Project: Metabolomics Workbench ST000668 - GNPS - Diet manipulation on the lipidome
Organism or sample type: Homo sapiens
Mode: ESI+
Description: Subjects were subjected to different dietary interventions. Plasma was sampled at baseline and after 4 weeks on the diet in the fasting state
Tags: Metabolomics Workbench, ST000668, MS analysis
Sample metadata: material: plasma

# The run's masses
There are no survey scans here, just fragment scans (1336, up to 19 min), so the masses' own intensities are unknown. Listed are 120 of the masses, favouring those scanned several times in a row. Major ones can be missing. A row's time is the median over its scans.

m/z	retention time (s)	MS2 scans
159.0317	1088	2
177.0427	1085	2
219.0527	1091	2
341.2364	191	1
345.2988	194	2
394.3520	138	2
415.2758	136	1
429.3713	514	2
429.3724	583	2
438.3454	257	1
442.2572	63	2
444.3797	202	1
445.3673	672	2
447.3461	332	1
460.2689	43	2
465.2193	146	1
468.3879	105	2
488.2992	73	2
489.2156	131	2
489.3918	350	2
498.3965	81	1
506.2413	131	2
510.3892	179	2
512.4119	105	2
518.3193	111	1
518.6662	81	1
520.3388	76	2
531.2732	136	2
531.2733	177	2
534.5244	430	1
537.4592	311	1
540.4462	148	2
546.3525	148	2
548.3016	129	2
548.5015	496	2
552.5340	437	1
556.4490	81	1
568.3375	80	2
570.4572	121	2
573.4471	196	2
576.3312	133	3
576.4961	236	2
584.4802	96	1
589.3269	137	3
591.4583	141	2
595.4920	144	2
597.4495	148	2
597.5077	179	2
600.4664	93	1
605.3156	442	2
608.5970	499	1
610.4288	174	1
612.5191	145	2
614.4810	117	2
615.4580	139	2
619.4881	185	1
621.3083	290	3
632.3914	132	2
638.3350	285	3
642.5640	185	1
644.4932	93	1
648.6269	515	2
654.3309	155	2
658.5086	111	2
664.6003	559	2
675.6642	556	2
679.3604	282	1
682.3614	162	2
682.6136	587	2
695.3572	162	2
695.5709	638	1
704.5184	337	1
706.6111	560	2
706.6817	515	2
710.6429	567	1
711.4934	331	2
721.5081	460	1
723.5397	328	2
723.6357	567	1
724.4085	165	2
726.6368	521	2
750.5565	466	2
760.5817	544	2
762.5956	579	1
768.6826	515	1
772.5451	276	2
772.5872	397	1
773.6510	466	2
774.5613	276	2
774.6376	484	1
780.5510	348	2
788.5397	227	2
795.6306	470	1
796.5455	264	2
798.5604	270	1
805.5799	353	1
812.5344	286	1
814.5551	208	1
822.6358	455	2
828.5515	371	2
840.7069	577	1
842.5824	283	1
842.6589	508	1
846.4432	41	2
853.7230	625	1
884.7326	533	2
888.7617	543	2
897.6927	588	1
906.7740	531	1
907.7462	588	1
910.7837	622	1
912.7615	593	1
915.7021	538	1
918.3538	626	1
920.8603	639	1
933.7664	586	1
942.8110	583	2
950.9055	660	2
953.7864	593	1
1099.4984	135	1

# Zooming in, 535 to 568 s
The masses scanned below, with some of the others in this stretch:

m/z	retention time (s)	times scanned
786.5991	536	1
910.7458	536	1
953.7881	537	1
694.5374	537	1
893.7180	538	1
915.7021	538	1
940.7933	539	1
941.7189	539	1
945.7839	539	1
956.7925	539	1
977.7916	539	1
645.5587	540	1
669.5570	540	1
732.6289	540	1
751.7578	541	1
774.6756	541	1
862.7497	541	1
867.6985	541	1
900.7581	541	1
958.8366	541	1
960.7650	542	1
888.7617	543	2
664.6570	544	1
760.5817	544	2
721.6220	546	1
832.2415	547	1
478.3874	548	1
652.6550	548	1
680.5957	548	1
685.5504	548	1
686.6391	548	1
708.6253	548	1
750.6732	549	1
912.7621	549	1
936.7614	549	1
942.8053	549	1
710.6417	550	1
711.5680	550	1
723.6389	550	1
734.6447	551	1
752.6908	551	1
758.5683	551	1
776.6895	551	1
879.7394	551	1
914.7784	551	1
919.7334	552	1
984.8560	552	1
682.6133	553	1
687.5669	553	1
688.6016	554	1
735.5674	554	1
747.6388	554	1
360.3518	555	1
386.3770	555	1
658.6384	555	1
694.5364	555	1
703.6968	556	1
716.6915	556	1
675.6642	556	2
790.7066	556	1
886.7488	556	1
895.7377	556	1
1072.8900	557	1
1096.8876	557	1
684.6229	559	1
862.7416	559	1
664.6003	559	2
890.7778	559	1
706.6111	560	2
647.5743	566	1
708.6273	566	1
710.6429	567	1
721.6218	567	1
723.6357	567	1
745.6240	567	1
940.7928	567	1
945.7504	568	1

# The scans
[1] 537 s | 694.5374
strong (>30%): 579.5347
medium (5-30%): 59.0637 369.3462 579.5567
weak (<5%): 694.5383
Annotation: Best ion formula, uncertain: C39H77KNO6+. Another ion of the same compound would help confirm this. Confidence 0.51.
Assigned peaks:
  694.5383 C39H77KNO6+ precursor
  579.5347 C37H71O4+

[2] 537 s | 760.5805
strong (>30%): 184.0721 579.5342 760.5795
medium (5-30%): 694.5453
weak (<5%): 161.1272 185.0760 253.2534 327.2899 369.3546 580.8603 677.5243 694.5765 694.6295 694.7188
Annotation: [M+H]+ of PC 34:1, C42H82NO8P (rule-based lipid annotation).
Assigned peaks:
  760.5795 C42H83NO8P+ precursor
  694.5765 C38H81NO7P+ loss of C4H2O
  677.5243 C41H74O5P+
  579.5342 C37H71O4+
  327.2899 C20H39O3+
  184.0721 C5H15NO4P+

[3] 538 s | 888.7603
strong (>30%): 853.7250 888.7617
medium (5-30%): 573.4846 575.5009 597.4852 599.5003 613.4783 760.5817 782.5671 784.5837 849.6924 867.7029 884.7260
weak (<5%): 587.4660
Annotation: Best ion formula, uncertain: C55H102NO7+. A better scan would help confirm this. Confidence 0.71.
Assigned peaks:
  888.7617 C55H102NO7+ precursor
  853.7250 C55H97O6+ loss of H2O + NH3
  599.5003 C39H67O4+
  587.4660 C37H63O5+
  575.5009 C37H67O4+
  573.4846 C37H65O4+

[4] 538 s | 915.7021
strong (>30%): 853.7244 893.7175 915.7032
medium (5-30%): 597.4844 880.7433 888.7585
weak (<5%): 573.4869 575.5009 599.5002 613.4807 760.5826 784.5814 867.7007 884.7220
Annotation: Best ion formula, uncertain: C57H96NaO7+. Another ion of the same compound would help confirm this. Much of the strong signal is not assigned to this ion.

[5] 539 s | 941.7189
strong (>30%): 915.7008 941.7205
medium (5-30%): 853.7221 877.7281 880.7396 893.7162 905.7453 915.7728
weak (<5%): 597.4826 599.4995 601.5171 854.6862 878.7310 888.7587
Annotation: Best ion formula, uncertain: C59H98NaO7+. Another ion of the same compound would help confirm this.

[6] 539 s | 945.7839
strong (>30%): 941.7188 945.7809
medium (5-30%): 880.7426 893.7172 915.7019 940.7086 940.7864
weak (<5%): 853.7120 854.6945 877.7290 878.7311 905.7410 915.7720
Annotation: Best ion formula, uncertain: C57H105N2O8+. Another ion of the same compound would help confirm this. Much of the strong signal is not assigned to this ion.

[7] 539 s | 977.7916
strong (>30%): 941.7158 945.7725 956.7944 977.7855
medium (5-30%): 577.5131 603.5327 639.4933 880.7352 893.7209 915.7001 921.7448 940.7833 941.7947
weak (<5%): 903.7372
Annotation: Best ion formula, uncertain: C61H105N2O7+. Another ion of the same compound would help confirm this. Much of the strong signal is not assigned to this ion.

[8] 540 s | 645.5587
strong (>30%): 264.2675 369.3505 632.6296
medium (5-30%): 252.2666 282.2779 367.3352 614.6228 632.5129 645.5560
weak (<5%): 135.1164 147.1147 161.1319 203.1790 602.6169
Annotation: Best ion formula, uncertain: C45H73O2+. Much of the strong signal is not assigned to this ion.

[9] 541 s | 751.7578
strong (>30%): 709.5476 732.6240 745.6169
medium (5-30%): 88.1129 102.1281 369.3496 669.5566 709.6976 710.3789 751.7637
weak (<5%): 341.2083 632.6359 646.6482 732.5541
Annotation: Small ions: 102.1281 C6H16N+, 88.1129 C5H14N+. No confident formula. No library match.

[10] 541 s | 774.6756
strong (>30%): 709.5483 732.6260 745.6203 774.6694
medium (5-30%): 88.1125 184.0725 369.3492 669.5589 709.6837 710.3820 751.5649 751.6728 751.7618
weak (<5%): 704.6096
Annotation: Precursor loses C3H6 to 732.6260. Small ions: 88.1125 C5H14N+. No confident formula. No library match.

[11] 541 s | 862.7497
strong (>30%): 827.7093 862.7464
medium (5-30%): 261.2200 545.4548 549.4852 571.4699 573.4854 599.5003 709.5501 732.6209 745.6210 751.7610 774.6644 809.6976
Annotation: Likely formula C53H96O7 ([M+NH4]+, ion C53H100NO7+). Confidence 0.90.
Assigned peaks:
  862.7464 C53H100NO7+ precursor
  827.7093 C53H95O6+ loss of H2O + NH3
  809.6976 C53H93O5+ loss of 2 H2O + NH3
  774.6644 C48H88NO6+ loss of C5H12O
  745.6210 C46H83NO6+•
  573.4854 C37H65O4+
  549.4852 C35H65O4+
  545.4548 C35H61O4+
  261.2200 C18H29O+

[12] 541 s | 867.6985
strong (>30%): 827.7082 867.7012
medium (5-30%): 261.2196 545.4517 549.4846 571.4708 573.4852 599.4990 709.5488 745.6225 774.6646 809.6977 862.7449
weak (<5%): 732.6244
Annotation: Elutes with scan 11, and together they fit one molecule, C53H96O7, as [M+NH4]+ there and [M+Na]+ here. The ion is then C53H96NaO7+.
Assigned peaks:
  867.7012 C53H96NaO7+ precursor
  545.4517 C33H62NaO4+

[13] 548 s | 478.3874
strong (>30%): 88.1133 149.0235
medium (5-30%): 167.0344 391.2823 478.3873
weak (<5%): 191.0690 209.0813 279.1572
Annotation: Best ion formula, uncertain: C29H52NO4+. Possibly formed in the source. Confidence 0.83.
Assigned peaks:
  478.3873 C29H52NO4+ precursor
  391.2823 C24H39O4+ loss of C5H13N
  279.1572 C16H23O4+
  167.0344 C8H7O4+
  149.0235 C8H5O3+

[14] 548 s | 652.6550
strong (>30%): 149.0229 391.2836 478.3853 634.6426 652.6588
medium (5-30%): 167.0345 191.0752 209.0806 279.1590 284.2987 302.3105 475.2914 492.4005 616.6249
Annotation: Best ion formula, uncertain: C42H86NO3+. A better scan would help confirm this.

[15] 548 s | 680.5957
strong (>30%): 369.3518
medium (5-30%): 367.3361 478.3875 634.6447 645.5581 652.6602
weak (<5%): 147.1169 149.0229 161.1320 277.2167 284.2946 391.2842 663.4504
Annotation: Likely formula C45H74O3 ([M+NH4]+, ion C45H78NO3+). Confidence 0.96. Likely class: Steroids and steroid derivatives.
Assigned peaks:
  645.5581 C45H73O2+ loss of H2O + NH3
  369.3518 C27H45+
  367.3361 C27H43+

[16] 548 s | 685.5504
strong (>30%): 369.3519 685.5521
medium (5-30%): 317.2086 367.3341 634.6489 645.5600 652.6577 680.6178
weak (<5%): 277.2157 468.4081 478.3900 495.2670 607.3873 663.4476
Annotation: Appears at about the same time as scan 15, and the two masses fit one molecule, C45H74O3, as [M+NH4]+ there and [M+Na]+ here. So this ion is probably C45H74NaO3+.
Assigned peaks:
  685.5521 C45H74NaO3+ precursor
  369.3519 C27H45+

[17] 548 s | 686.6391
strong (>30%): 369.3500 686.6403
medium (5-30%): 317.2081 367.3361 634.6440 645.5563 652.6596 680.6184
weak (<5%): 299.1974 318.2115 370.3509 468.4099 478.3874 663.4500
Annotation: Likely the lipid Cer 43:1;O2 (C43H85NO3, [M+Na]+). Another ion of the same compound would help confirm this. Confidence 0.77.
Assigned peaks:
  686.6403 C43H85NNaO3+ precursor
  367.3361 C27H43+

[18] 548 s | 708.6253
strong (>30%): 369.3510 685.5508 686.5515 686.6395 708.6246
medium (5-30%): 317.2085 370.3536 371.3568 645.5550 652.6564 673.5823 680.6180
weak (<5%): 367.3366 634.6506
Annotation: Elutes with scan 17, and the two masses fit one molecule, C43H85NO3, as [M+Na]+ there and [M+2Na-H]+ here. Going by this scan only: Best ion formula, uncertain: C47H82NO3+. A better scan would help confirm this. Much of the strong signal is not assigned to this ion.

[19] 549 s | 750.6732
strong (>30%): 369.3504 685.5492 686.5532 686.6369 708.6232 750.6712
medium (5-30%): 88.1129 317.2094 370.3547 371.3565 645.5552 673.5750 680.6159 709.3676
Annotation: Precursor loses C3H6 to 708.6232. Small ions: 88.1129 C5H14N+. No confident formula. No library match.

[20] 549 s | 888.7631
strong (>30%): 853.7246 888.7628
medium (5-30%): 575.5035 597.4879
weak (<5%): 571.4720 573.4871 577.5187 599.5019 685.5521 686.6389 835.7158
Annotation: Likely formula C55H98O7 ([M+NH4]+, ion C55H102NO7+). Confidence 0.98. Likely class: Glycerolipids.
Assigned peaks:
  888.7628 C55H102NO7+ precursor
  853.7246 C55H97O6+ loss of H2O + NH3
  577.5187 C37H69O4+
  575.5035 C37H67O4+
  571.4720 C37H63O4+

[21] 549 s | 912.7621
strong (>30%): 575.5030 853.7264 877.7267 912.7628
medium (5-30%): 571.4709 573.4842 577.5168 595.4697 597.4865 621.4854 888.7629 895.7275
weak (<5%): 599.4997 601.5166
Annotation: Best ion formula, uncertain: C57H102NO7+.
Assigned peaks:
  912.7628 C57H102NO7+ precursor
  877.7267 C57H97O6+ loss of H2O + NH3
  853.7264 C55H97O6+ loss of C2H5NO
  601.5166 C39H69O4+
  599.4997 C39H67O4+
  597.4865 C39H65O4+
  595.4697 C39H63O4+
  577.5168 C37H69O4+
  575.5030 C37H67O4+
  573.4842 C37H65O4+
  571.4709 C37H63O4+

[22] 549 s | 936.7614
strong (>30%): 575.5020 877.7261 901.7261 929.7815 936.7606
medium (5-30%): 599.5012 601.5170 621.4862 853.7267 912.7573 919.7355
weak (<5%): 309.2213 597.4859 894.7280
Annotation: Best ion formula, uncertain: C59H102NO7+. A better scan would help confirm this. Confidence 0.68.
Assigned peaks:
  936.7606 C59H102NO7+ precursor
  919.7355 C59H99O7+ loss of NH3
  901.7261 C59H97O6+ loss of H2O + NH3
  877.7261 C57H97O6+ loss of C2H5NO
  853.7267 C55H97O6+ loss of C4H5NO
  621.4862 C41H65O4+
  601.5170 C39H69O4+
  599.5012 C39H67O4+
  597.4859 C39H65O4+
  575.5020 C37H67O4+
  309.2213 C22H29O+

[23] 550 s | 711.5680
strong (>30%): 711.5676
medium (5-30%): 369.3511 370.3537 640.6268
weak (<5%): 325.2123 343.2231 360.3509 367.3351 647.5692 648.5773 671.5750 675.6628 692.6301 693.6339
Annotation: A weak lead: CE 20:4;O, C47H76O3, [M+Na]+.

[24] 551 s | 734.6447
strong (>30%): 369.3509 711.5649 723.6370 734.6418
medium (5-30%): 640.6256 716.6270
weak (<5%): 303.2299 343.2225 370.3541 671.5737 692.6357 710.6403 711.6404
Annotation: Best ion formula, uncertain: C49H84NO3+. A better scan would help confirm this. Much of the strong signal is not assigned to this ion.

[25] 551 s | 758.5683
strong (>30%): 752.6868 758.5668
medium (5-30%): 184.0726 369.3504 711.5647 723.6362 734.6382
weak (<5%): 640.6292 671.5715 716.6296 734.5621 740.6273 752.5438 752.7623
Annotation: phosphatidylcholine; PC 34:2; C42H80NO8P; [M+H]+.
Assigned peaks:
  758.5668 C42H81NO8P+ precursor
  369.3504 C27H45+
  184.0726 C5H15NO4P+

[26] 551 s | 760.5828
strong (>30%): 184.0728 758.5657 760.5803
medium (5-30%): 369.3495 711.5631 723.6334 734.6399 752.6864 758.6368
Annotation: Composition C42H83NO8P+; not identified further.

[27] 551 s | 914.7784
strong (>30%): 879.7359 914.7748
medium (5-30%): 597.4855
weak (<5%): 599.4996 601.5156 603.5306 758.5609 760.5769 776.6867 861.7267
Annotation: Composition C57H104NO7+; not identified further.

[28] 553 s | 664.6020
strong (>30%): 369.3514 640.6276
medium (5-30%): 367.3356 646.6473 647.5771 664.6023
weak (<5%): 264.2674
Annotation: Fragments are those of a cholesteryl ester. Mass fits CE 18:3, C45H74O2, as [M+NH4]+.
Assigned peaks:
  664.6023 C45H78NO2+ precursor
  647.5771 C45H75O2+ loss of NH3
  369.3514 C27H45+
  367.3356 C27H43+

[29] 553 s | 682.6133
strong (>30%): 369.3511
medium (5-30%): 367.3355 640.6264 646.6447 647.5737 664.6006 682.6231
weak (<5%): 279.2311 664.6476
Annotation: Composition C45H80NO3+; not identified further. Confidence 1.00. Likely class: Steroids and steroid derivatives.
Assigned peaks:
  664.6006 C45H78NO2+ loss of H2O
  647.5737 C45H75O2+ loss of H2O + NH3
  369.3511 C27H45+
  367.3355 C27H43+

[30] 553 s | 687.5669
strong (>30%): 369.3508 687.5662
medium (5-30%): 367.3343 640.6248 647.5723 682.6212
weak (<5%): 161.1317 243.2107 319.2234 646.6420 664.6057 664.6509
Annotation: Likely the lipid CE 18:2;O (C45H76O3, [M+Na]+). Another ion of the same compound would help confirm this. Confidence 0.90.
Assigned peaks:
  687.5662 C45H76NaO3+ precursor
  319.2234 C18H32NaO3+

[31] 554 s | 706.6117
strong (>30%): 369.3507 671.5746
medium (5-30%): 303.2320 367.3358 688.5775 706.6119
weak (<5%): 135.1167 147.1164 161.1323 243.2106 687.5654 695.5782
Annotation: Lipid CE 20:4;O (C47H76O3, [M+NH4]+); chains and positions are not fixed. Confidence 0.98.
Assigned peaks:
  706.6119 C47H80NO3+ precursor
  671.5746 C47H75O2+ loss of H2O + NH3
  369.3507 C27H45+
  367.3358 C27H43+
  303.2320 C20H31O2+

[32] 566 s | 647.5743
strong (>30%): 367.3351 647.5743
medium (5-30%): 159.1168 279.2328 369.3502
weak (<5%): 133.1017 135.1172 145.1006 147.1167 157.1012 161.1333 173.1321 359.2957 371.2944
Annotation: Lipid CE 18:3 (C45H74O2, [M+H]+); chains and positions are not fixed. Confidence 0.91.
Assigned peaks:
  647.5743 C45H75O2+ precursor
  369.3502 C27H45+
  367.3351 C27H43+
  359.2957 C24H39O2+
  279.2328 C18H31O2+
  161.1333 C12H17+
  159.1168 C12H15+
  147.1167 C11H15+
  145.1006 C11H13+

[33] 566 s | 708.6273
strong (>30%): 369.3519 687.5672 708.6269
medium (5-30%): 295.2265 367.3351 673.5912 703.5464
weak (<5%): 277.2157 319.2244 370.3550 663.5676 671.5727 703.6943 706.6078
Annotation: [M+NH4]+ of C47H78O3; a weak lead is CCCc1oc(CCCCCCCCCCC(=O)OC2CCC3(C)C(=CCC4C3CCC3(C)C(C(C)CCCC(C)C)CCC43)C2)c(C)c1C or something close to it. Confidence 0.52. Likely class: Steroids and steroid derivatives.
Assigned peaks:
  708.6269 C47H82NO3+ precursor
  673.5912 C47H77O2+ loss of H2O + NH3
  369.3519 C27H45+
  367.3351 C27H43+
  295.2265 C18H31O3+

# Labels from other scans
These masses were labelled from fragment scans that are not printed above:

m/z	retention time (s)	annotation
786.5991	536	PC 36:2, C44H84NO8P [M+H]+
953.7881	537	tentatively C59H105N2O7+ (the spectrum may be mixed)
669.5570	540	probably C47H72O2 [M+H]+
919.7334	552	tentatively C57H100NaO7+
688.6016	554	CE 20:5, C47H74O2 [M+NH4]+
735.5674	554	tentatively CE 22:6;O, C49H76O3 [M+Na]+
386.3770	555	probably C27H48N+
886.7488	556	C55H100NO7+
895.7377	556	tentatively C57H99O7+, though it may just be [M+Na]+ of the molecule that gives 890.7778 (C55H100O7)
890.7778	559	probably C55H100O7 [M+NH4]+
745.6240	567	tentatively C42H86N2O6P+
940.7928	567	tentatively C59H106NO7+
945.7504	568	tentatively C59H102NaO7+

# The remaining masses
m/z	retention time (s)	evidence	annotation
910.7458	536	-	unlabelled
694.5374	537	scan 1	tentatively C39H77KNO6+
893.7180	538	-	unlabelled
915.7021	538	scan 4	tentatively C57H96NaO7+ (the spectrum may be mixed)
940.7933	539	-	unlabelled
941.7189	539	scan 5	tentatively C59H98NaO7+
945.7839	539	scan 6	tentatively C57H105N2O8+ (the spectrum may be mixed)
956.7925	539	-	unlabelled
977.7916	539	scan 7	tentatively C61H105N2O7+ (the spectrum may be mixed)
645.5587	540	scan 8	tentatively C45H73O2+ (the spectrum may be mixed)
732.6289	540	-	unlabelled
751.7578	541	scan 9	unlabelled
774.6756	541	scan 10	unlabelled
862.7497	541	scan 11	probably C53H96O7 [M+NH4]+
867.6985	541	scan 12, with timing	probably [M+Na]+ of the molecule that gives 862.7497 (C53H96O7)
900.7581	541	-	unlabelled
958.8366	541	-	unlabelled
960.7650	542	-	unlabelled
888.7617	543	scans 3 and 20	probably C55H98O7 [M+NH4]+
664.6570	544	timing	probably [M+H]+ of the molecule that gives 686.6391 (likely Cer 43:1;O2)
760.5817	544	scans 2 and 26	PC 34:1, C42H82NO8P [M+H]+
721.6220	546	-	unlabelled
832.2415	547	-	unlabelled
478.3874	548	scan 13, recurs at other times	tentatively C29H52NO4+ (perhaps background, or a peak's tail)
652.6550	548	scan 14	tentatively C42H86NO3+
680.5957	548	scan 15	probably C45H74O3 [M+NH4]+
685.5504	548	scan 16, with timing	probably [M+Na]+ of the molecule that gives 680.5957 (C45H74O3)
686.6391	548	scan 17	likely Cer 43:1;O2, C43H85NO3 [M+Na]+
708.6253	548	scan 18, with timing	tentatively C47H82NO3+ (the spectrum may be mixed), though it may just be [M+2Na-H]+ of the molecule that gives 686.6391 (likely Cer 43:1;O2)
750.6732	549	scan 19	unlabelled
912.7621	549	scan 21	tentatively C57H102NO7+
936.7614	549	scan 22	tentatively C59H102NO7+
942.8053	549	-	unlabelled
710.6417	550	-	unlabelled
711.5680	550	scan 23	tentatively CE 20:4;O, C47H76O3 [M+Na]+
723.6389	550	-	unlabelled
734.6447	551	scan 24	tentatively C49H84NO3+ (the spectrum may be mixed)
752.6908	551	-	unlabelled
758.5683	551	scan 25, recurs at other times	PC 34:2, C42H80NO8P [M+H]+ (perhaps background, or a peak's tail)
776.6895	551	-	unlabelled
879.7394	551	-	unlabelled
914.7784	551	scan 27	probably C57H104NO7+
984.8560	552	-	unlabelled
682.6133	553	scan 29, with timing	probably [M+NH4]+ of the molecule that gives 687.5669 (likely CE 18:2;O)
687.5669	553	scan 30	likely CE 18:2;O, C45H76O3 [M+Na]+
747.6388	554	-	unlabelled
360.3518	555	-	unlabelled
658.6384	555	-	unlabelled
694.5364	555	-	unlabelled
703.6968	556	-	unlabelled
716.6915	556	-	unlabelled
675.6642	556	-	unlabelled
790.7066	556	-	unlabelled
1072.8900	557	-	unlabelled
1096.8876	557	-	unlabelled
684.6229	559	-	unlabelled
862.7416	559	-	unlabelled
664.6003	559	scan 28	CE 18:3, C45H74O2 [M+NH4]+
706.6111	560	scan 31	CE 20:4;O, C47H76O3 [M+NH4]+
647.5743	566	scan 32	CE 18:3, C45H74O2 [M+H]+
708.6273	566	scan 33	tentatively CCCc1oc(CCCCCCCCCCC(=O)OC2CCC3(C)C(=CCC4C3CCC3(C)C(C(C)CCCC(C)C)CCC43)C2)c(C)c1C or an isomer, C47H78O3 [M+NH4]+
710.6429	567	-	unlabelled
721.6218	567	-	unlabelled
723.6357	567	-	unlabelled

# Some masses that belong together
- At 541 s, 2 masses probably come from one molecule, C53H96O7: 862.7497 [M+NH4]+ and 867.6985 [M+Na]+.
- At 548 s, 2 masses probably come from one molecule, C45H74O3: 680.5957 [M+NH4]+ and 685.5504 [M+Na]+.
- At 548 s, 2 masses probably come from one molecule, likely Cer 43:1;O2 (C43H85NO3): 686.6391 [M+Na]+ and 664.6570 [M+H]+.
- At 553 s, 2 masses probably come from one molecule, likely CE 18:2;O (C45H76O3): 687.5669 [M+Na]+ and 682.6133 [M+NH4]+.